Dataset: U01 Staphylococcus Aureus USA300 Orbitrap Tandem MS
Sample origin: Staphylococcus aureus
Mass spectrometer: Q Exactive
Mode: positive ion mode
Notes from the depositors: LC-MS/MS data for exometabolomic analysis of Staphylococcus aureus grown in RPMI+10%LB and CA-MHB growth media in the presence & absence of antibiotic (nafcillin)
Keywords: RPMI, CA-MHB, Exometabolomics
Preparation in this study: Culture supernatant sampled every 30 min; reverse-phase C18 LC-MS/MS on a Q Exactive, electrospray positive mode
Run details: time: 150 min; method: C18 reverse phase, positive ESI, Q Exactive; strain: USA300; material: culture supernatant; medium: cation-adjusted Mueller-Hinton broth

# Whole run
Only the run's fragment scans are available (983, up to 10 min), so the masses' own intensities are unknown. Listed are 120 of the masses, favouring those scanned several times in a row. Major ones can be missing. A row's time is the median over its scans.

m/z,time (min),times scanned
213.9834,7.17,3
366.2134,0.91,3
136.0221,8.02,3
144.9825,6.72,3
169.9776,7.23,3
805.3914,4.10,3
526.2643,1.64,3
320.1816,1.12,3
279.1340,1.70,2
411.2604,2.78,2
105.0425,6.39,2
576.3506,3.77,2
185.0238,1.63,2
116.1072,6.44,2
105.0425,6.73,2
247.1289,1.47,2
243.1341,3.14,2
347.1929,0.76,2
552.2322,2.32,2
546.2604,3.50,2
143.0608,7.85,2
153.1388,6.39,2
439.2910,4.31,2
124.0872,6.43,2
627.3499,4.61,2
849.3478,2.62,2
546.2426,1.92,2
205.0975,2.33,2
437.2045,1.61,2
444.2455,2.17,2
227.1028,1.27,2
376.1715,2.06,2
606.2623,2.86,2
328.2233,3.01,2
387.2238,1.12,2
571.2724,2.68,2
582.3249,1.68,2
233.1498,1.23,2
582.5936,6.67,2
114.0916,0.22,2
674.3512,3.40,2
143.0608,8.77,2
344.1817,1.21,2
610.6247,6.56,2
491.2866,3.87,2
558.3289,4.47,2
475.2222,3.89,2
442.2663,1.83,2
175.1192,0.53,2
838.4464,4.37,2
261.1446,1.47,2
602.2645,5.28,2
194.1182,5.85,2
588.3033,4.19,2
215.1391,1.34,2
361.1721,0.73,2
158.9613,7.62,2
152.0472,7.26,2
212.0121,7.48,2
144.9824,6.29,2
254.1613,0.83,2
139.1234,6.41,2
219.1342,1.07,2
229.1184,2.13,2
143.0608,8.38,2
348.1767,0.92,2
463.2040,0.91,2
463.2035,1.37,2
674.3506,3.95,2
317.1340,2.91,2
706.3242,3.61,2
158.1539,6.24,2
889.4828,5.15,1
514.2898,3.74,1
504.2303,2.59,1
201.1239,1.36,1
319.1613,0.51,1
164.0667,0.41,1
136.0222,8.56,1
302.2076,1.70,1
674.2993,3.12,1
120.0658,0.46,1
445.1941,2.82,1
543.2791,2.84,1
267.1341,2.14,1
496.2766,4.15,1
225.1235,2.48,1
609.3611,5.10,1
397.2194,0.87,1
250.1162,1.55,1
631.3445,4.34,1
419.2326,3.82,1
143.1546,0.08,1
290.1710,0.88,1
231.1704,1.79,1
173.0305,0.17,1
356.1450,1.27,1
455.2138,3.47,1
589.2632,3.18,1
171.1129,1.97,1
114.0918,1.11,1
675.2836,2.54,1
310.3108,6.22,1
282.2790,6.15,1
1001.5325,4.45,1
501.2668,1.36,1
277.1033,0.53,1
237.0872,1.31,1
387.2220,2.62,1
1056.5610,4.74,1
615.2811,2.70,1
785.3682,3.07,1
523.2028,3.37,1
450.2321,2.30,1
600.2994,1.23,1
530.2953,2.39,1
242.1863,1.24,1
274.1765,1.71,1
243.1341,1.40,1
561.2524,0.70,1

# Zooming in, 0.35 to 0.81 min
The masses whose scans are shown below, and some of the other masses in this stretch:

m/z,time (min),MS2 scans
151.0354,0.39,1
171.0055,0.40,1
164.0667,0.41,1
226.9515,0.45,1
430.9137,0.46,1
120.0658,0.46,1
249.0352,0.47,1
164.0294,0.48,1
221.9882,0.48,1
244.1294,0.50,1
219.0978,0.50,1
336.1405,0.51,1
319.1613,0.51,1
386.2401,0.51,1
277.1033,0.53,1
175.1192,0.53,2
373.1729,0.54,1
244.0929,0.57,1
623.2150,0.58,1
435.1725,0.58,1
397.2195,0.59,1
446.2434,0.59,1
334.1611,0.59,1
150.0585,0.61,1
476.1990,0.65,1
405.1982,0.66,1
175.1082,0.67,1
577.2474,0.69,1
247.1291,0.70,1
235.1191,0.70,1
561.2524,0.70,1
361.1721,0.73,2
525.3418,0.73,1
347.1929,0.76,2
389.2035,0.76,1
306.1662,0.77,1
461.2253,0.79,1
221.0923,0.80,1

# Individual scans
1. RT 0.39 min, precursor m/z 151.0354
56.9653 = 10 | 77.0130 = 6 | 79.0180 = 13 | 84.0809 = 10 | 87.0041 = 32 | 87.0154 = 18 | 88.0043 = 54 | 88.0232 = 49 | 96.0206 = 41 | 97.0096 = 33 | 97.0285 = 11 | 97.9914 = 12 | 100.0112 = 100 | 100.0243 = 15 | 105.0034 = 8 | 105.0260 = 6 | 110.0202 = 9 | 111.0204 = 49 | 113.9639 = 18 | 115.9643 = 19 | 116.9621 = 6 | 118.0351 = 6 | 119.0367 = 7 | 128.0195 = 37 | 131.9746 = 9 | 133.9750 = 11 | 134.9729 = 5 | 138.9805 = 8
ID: Likely magnesium adduct ion: MgC5H7N2O2+. A better scan would help confirm this. Estimated probability 0.77.

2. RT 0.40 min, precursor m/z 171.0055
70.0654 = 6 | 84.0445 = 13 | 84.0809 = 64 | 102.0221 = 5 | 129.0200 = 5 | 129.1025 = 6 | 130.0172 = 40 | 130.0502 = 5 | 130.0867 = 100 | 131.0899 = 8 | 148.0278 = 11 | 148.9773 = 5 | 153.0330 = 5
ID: Unassigned.

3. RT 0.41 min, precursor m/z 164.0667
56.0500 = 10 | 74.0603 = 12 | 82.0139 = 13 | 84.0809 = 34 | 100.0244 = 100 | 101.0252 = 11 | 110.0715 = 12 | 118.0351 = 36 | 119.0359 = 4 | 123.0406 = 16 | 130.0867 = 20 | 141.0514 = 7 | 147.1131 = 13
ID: Likely magnesium adduct ion: MgC6H10N3O+. Estimated probability 0.87.

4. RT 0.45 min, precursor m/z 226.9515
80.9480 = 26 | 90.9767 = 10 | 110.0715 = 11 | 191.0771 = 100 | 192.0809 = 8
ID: Reads as salt cluster ion. Estimated probability 0.80.

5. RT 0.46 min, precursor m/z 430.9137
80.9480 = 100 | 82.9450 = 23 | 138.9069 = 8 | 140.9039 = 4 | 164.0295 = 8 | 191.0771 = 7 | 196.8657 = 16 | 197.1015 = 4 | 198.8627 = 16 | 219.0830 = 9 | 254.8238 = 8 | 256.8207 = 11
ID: Reads as salt cluster ion. Estimated probability 0.80.

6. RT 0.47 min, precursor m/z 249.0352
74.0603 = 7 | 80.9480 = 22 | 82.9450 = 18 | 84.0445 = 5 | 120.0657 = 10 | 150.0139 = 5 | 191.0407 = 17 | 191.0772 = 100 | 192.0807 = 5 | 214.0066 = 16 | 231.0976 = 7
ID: No confident match or formula.

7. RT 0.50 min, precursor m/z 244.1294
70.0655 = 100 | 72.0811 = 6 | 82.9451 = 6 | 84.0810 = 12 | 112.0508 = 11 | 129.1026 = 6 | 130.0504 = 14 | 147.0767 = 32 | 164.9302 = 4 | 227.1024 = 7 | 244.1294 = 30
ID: Likely Pro-Gln, NC(=O)CCC(NC(=O)C1CCCN1)C(=O)O or a close isomer (C10H17N3O4, [M+H]+). Estimated probability 0.81. Likely class: Carboxylic acids and derivatives.
Peak assignments:
70.0655 C4H8N+ (C6H10N2O4 lost)
72.0811 C4H10N+ (C6H8N2O4 lost)
84.0810 C5H10N+ (C5H8N2O4 lost)
112.0508 C4H6N3O+ (C6H12O3 lost)
129.1026 C6H13N2O+ (C4H5NO3 lost)
130.0504 C5H8NO3+ (C5H10N2O lost)
147.0767 C5H11N2O3+ (C5H7NO lost)
227.1024 C10H15N2O4+ (NH3 lost)
244.1294 C10H18N3O4+ (precursor)

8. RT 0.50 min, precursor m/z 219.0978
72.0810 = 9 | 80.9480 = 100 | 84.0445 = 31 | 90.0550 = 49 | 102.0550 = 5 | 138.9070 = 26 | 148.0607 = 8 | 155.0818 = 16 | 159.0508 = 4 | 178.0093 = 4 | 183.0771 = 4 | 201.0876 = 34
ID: C8H15N2O5+; most likely C8H14N2O5 as [M+H]+. No structure assigned. Estimated probability 0.99.
Peak assignments:
72.0810 C4H10N+ (C4H5NO5 lost)
84.0445 C4H6NO+ (C4H9NO4 lost)
90.0550 C3H8NO2+ (C5H7NO3 lost)
102.0550 C4H8NO2+ (C4H7NO3 lost)
148.0607 C5H10NO4+ (C3H5NO lost)
155.0818 C7H11N2O2+ (CH2O2 + H2O lost)
183.0771 C8H11N2O3+ (2 H2O lost)
201.0876 C8H13N2O4+ (H2O lost)
Structure candidates for C8H14N2O5 [M+H]+, most likely first:
r-glutamyl alanine, CC(NC(=O)C(N)CCC(=O)O)C(=O)O 43%
Alanine glutamate, CC(N)C(=O)NC(CCC(=O)O)C(=O)O 8%
something else 49%

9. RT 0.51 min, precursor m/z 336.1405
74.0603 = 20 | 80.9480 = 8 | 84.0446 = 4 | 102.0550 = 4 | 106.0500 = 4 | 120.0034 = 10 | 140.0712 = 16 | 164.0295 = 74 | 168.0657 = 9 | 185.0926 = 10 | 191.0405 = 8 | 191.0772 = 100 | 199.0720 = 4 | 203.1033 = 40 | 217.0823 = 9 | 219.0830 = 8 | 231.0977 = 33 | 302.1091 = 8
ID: Ion formula C12H22N3O8+; adduct and structure open.

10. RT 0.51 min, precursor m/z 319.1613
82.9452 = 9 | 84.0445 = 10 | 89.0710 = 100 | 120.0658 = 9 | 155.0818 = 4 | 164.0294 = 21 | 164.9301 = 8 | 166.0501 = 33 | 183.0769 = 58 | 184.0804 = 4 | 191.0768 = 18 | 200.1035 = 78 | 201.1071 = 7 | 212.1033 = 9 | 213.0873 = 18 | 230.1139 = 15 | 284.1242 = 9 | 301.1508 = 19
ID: [M+H]+ of C12H22N4O6; a weak lead is Ala-Gln-Thr, CC(N)C(=O)NC(CCC(N)=O)C(=O)NC(C(=O)O)C(C)O or something close to it. Estimated probability 0.51. Likely class: Polypeptides.
Peak assignments:
84.0445 C4H6NO+
89.0710 C3H9N2O+
120.0658 C4H10NO3+ (C8H13N3O3 lost)
155.0818 C7H11N2O2+ (C5H12N2O4 lost)
166.0501 C8H8NO3+
183.0769 C8H11N2O3+ (C4H12N2O3 lost)
200.1035 C8H14N3O3+ (C4H9NO3 lost)
212.1033 C9H14N3O3+ (C3H9NO3 lost)
213.0873 C9H13N2O4+ (C3H10N2O2 lost)
230.1139 C9H16N3O4+ (C3H7NO2 lost)
284.1242 C12H18N3O5+ (H2O + NH3 lost)
301.1508 C12H21N4O5+ (H2O lost)
Structure candidates for C12H22N4O6 [M+H]+, most likely first:
Ala-Gln-Thr, CC(N)C(=O)NC(CCC(N)=O)C(=O)NC(C(=O)O)C(C)O 22%
something else 78%

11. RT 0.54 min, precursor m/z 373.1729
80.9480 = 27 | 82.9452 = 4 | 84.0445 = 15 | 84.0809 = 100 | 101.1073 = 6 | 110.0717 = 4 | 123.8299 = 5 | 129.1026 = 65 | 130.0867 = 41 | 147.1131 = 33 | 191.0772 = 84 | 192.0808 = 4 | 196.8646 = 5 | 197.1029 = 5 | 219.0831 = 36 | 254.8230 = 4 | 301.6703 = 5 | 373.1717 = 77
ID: C15H25N4O7+; most likely C15H24N4O7 as [M+H]+. No structure assigned. A better scan would help confirm this. Estimated probability 0.78.
Peak assignments:
84.0445 C4H6NO+
84.0809 C5H10N+
101.1073 C5H13N2+
110.0717 C5H8N3+
129.1026 C6H13N2O+
130.0867 C6H12NO2+
147.1131 C6H15N2O2+
191.0772 C5H11N4O4+ (C10H14O3 lost)
373.1717 C15H25N4O7+ (precursor)
Structure candidates for C15H24N4O7 [M+H]+, most likely first:
Gln-Pro-Glu, NC(=O)CCC(N)C(=O)N1CCCC1C(=O)NC(CCC(=O)O)C(=O)O 27%
something else 73%

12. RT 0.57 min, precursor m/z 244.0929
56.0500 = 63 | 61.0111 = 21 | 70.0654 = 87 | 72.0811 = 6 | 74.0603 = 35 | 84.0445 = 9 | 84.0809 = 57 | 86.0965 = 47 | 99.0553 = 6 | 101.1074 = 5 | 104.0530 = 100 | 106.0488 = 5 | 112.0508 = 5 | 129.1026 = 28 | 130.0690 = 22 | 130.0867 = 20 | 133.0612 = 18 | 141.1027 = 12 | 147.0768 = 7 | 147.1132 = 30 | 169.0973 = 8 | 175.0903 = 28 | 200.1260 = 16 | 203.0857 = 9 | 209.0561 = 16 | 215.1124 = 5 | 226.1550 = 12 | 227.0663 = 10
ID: Tentative composition C9H14N3O5+. Estimated probability 0.81.
Peak assignments:
56.0500 C3H6N+ (C6H8N2O5 lost)
70.0654 C4H8N+ (C5H6N2O5 lost)
72.0811 C4H10N+ (C5H4N2O5 lost)
74.0603 C3H8NO+ (C6H6N2O4 lost)
84.0445 C4H6NO+ (C5H8N2O4 lost)
84.0809 C5H10N+ (C4H4N2O5 lost)
86.0965 C5H12N+ (C4H2N2O5 lost)
99.0553 C4H7N2O+ (C5H7NO4 lost)
112.0508 C4H6N3O+ (C5H8O4 lost)
129.1026 C6H13N2O+ (C3HNO4 lost)
130.0867 C6H12NO2+ (C3H2N2O3 lost)
133.0612 C4H9N2O3+ (C5H5NO2 lost)
141.1027 C7H13N2O+ (C2HNO4 lost)
147.0768 C5H11N2O3+ (C4H3NO2 lost)
169.0973 C8H13N2O2+ (CHNO3 lost)
209.0561 C9H9N2O4+ (H2O + NH3 lost)
227.0663 C9H11N2O5+ (NH3 lost)

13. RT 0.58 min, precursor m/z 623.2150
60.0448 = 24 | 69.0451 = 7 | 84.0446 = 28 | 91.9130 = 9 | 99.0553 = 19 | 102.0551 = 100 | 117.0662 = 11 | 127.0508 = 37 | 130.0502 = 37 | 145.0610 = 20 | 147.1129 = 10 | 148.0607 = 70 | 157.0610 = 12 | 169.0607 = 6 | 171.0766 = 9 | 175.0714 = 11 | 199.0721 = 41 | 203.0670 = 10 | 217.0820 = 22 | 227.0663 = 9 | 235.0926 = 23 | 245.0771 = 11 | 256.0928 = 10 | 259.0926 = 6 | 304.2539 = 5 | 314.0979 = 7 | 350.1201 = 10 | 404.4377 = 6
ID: By mass alone: 171.0766 C7H11N2O3+, 169.0607 C7H9N2O3+, 157.0610 C6H9N2O3+, 148.0607 C5H10NO4+, 147.1129 C6H15N2O2+, 145.0610 C5H9N2O3+, 130.0502 C5H8NO3+, 127.0508 C5H7N2O2+, 117.0662 C4H9N2O2+, 102.0551 C4H8NO2+, 99.0553 C4H7N2O+, 84.0446 C4H6NO+, 69.0451 C3H5N2+, 60.0448 C2H6NO+.

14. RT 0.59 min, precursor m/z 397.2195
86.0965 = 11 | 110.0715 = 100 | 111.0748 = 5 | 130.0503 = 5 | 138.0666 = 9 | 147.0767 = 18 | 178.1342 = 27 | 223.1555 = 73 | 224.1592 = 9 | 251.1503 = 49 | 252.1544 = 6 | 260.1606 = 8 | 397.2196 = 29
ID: [M+H]+ of C17H28N6O5; a weak lead is CC(C)CC(NC(=O)C(N)Cc1cnc[nH]1)C(=O)NC(CCC(N)=O)C(=O)O or something close to it. Estimated probability 0.52. Likely class: Polypeptides.
Peak assignments:
86.0965 C5H12N+
110.0715 C5H8N3+
130.0503 C5H8NO3+
138.0666 C6H8N3O+
147.0767 C5H11N2O3+
178.1342 C10H16N3+
251.1503 C12H19N4O2+ (C5H10N2O3 lost)
260.1606 C11H22N3O4+ (C6H7N3O lost)
397.2196 C17H29N6O5+ (precursor)
Structure candidates for C17H28N6O5 [M+H]+, most likely first:
CC(C)CC(NC(=O)C(N)Cc1cnc[nH]1)C(=O)NC(CCC(N)=O)C(=O)O 10%
CCC(C)C(NC(=O)C(N)Cc1cnc[nH]1)C(=O)NC(CCC(N)=O)C(=O)O 4%
something else 86%

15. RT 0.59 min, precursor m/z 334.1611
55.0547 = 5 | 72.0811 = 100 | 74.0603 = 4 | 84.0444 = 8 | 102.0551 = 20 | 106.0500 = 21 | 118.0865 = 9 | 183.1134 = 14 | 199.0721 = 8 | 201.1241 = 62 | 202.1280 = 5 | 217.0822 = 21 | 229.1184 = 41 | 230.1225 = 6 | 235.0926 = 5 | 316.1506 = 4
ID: Likely Val-Glu-Ser, CC(C)C(N)C(=O)NC(CCC(=O)O)C(=O)NC(CO)C(=O)O or a close isomer (C13H23N3O7, [M+H]+). Estimated probability 0.74.
Peak assignments:
55.0547 C4H7+
72.0811 C4H10N+
74.0603 C3H8NO+
84.0444 C4H6NO+
102.0551 C4H8NO2+
106.0500 C3H8NO3+
118.0865 C5H12NO2+
183.1134 C9H15N2O2+ (C4H9NO5 lost)
199.0721 C8H11N2O4+ (C5H13NO3 lost)
201.1241 C9H17N2O3+ (C4H7NO4 lost)
217.0822 C8H13N2O5+ (C5H11NO2 lost)
229.1184 C10H17N2O4+ (C3H7NO3 lost)
235.0926 C8H15N2O6+ (C5H9NO lost)
316.1506 C13H22N3O6+ (H2O lost)

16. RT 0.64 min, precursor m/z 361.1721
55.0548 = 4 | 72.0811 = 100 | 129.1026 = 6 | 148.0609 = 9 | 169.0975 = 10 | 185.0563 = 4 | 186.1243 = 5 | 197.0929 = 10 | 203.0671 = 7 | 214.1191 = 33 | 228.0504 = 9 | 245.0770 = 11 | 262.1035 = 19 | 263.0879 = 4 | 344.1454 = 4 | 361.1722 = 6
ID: [M+H]+ of C14H24N4O7; a weak lead is Val-Asn-Glu, CC(C)C(N)C(=O)NC(CC(N)=O)C(=O)NC(CCC(=O)O)C(=O)O or something close to it. Estimated probability 0.60.
Peak assignments:
55.0548 C4H7+
72.0811 C4H10N+
129.1026 C6H13N2O+
148.0609 C5H10NO4+
169.0975 C8H13N2O2+ (C6H12N2O5 lost)
185.0563 C7H9N2O4+ (C7H16N2O3 lost)
186.1243 C8H16N3O2+ (C6H9NO5 lost)
197.0929 C9H13N2O3+ (C5H12N2O4 lost)
203.0671 C7H11N2O5+ (C7H14N2O2 lost)
214.1191 C9H16N3O3+ (C5H9NO4 lost)
228.0504 C9H10NO6+ (C5H15N3O lost)
245.0770 C9H13N2O6+ (C5H12N2O lost)
262.1035 C9H16N3O6+ (C5H9NO lost)
263.0879 C9H15N2O7+ (C5H10N2 lost)
344.1454 C14H22N3O7+ (NH3 lost)
361.1722 C14H25N4O7+ (precursor)

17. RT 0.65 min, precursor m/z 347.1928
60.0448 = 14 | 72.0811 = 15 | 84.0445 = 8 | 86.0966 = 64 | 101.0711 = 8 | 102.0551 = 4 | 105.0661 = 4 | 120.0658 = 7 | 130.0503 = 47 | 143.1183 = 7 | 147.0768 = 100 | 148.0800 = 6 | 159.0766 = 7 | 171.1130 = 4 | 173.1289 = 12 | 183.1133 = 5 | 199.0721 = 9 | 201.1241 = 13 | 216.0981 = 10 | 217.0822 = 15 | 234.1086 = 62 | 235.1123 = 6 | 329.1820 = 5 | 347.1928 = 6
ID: [M+H]+ of C14H26N4O6; a weak lead is Ile-Ser-Gln, CCC(C)C(N)C(=O)NC(CO)C(=O)NC(CCC(N)=O)C(=O)O or something close to it. Estimated probability 0.51.
Peak assignments:
60.0448 C2H6NO+
72.0811 C4H10N+
84.0445 C4H6NO+
86.0966 C5H12N+
101.0711 C4H9N2O+
102.0551 C4H8NO2+
105.0661 C3H9N2O2+
120.0658 C4H10NO3+
130.0503 C5H8NO3+
143.1183 C7H15N2O+
147.0768 C5H11N2O3+
159.0766 C6H11N2O3+ (C8H16N2O3 lost)
171.1130 C8H15N2O2+ (C6H12N2O4 lost)
173.1289 C8H17N2O2+ (C6H10N2O4 lost)
183.1133 C9H15N2O2+ (C5H12N2O4 lost)
199.0721 C8H11N2O4+ (C6H16N2O2 lost)
201.1241 C9H17N2O3+ (C5H10N2O3 lost)
216.0981 C8H14N3O4+ (C6H13NO2 lost)
217.0822 C8H13N2O5+ (C6H14N2O lost)
234.1086 C8H16N3O5+ (C6H11NO lost)
329.1820 C14H25N4O5+ (H2O lost)
347.1928 C14H27N4O6+ (precursor)
Structure candidates for C14H26N4O6 [M+H]+, most likely first:
Ile-Ser-Gln, CCC(C)C(N)C(=O)NC(CO)C(=O)NC(CCC(N)=O)C(=O)O 26%
something else 74%

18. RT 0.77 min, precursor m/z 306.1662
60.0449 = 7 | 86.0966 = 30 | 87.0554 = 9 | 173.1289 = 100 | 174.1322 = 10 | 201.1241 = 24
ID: C12H24N3O6+; most likely C12H23N3O6 as [M+H]+. No structure assigned. Estimated probability 0.99. Likely class: Polypeptides.
Peak assignments:
60.0449 C2H6NO+
86.0966 C5H12N+
87.0554 C3H7N2O+
173.1289 C8H17N2O2+ (C4H7NO4 lost)
201.1241 C9H17N2O3+ (C3H7NO3 lost)
Structure candidates for C12H23N3O6 [M+H]+, most likely first:
Ser-Leu-Ser, CC(C)CC(NC(=O)C(N)CO)C(=O)NC(CO)C(=O)O 16%
Ser-Ile-Ser, CCC(C)C(NC(=O)C(N)CO)C(=O)NC(CO)C(=O)O 4%
something else 80%

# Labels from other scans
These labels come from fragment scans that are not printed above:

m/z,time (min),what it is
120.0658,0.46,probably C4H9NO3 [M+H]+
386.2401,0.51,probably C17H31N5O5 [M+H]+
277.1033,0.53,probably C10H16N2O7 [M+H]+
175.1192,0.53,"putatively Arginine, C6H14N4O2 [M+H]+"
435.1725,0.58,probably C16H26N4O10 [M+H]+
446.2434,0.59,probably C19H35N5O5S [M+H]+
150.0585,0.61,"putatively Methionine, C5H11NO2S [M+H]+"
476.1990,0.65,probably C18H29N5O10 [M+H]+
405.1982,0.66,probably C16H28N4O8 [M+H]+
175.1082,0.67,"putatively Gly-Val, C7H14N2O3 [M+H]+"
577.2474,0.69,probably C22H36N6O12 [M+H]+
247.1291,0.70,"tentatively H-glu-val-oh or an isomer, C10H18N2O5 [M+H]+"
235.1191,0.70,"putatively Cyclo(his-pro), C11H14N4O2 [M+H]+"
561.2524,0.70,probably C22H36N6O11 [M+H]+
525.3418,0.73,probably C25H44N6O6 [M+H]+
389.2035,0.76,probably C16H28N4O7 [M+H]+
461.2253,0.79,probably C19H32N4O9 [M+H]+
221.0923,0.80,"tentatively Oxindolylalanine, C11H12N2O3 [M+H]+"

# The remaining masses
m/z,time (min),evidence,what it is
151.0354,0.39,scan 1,probably a magnesium adduct ion
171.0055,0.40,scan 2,no label
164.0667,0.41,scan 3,probably a magnesium adduct ion
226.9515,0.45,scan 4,probably a salt cluster ion
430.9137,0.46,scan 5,probably a salt cluster ion
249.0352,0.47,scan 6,no label
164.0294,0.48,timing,probably [M+2Na-H]+ of the molecule that gives 120.0658 (C4H9NO3)
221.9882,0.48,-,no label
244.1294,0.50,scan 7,"likely Pro-Gln or an isomer, C10H17N3O4 [M+H]+"
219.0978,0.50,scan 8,probably C8H14N2O5 [M+H]+
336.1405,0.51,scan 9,probably C12H22N3O8+
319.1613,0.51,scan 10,"tentatively Ala-Gln-Thr or an isomer, C12H22N4O6 [M+H]+"
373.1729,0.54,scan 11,probably C15H24N4O7 [M+H]+
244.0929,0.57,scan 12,tentatively C9H14N3O5+
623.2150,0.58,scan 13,no label
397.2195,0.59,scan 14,"tentatively CC(C)CC(NC(=O)C(N)Cc1cnc[nH]1)C(=O)NC(CCC(N)=O)C(=O)O or an isomer, C17H28N6O5 [M+H]+"
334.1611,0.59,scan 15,"likely Val-Glu-Ser or an isomer, C13H23N3O7 [M+H]+"
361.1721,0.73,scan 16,"tentatively Val-Asn-Glu or an isomer, C14H24N4O7 [M+H]+"
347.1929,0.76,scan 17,"tentatively Ile-Ser-Gln or an isomer, C14H26N4O6 [M+H]+"
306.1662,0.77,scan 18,probably C12H23N3O6 [M+H]+

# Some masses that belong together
- At 0.46 min, 2 masses probably come from one molecule, C4H9NO3: 120.0658 [M+H]+ and 164.0294 [M+2Na-H]+.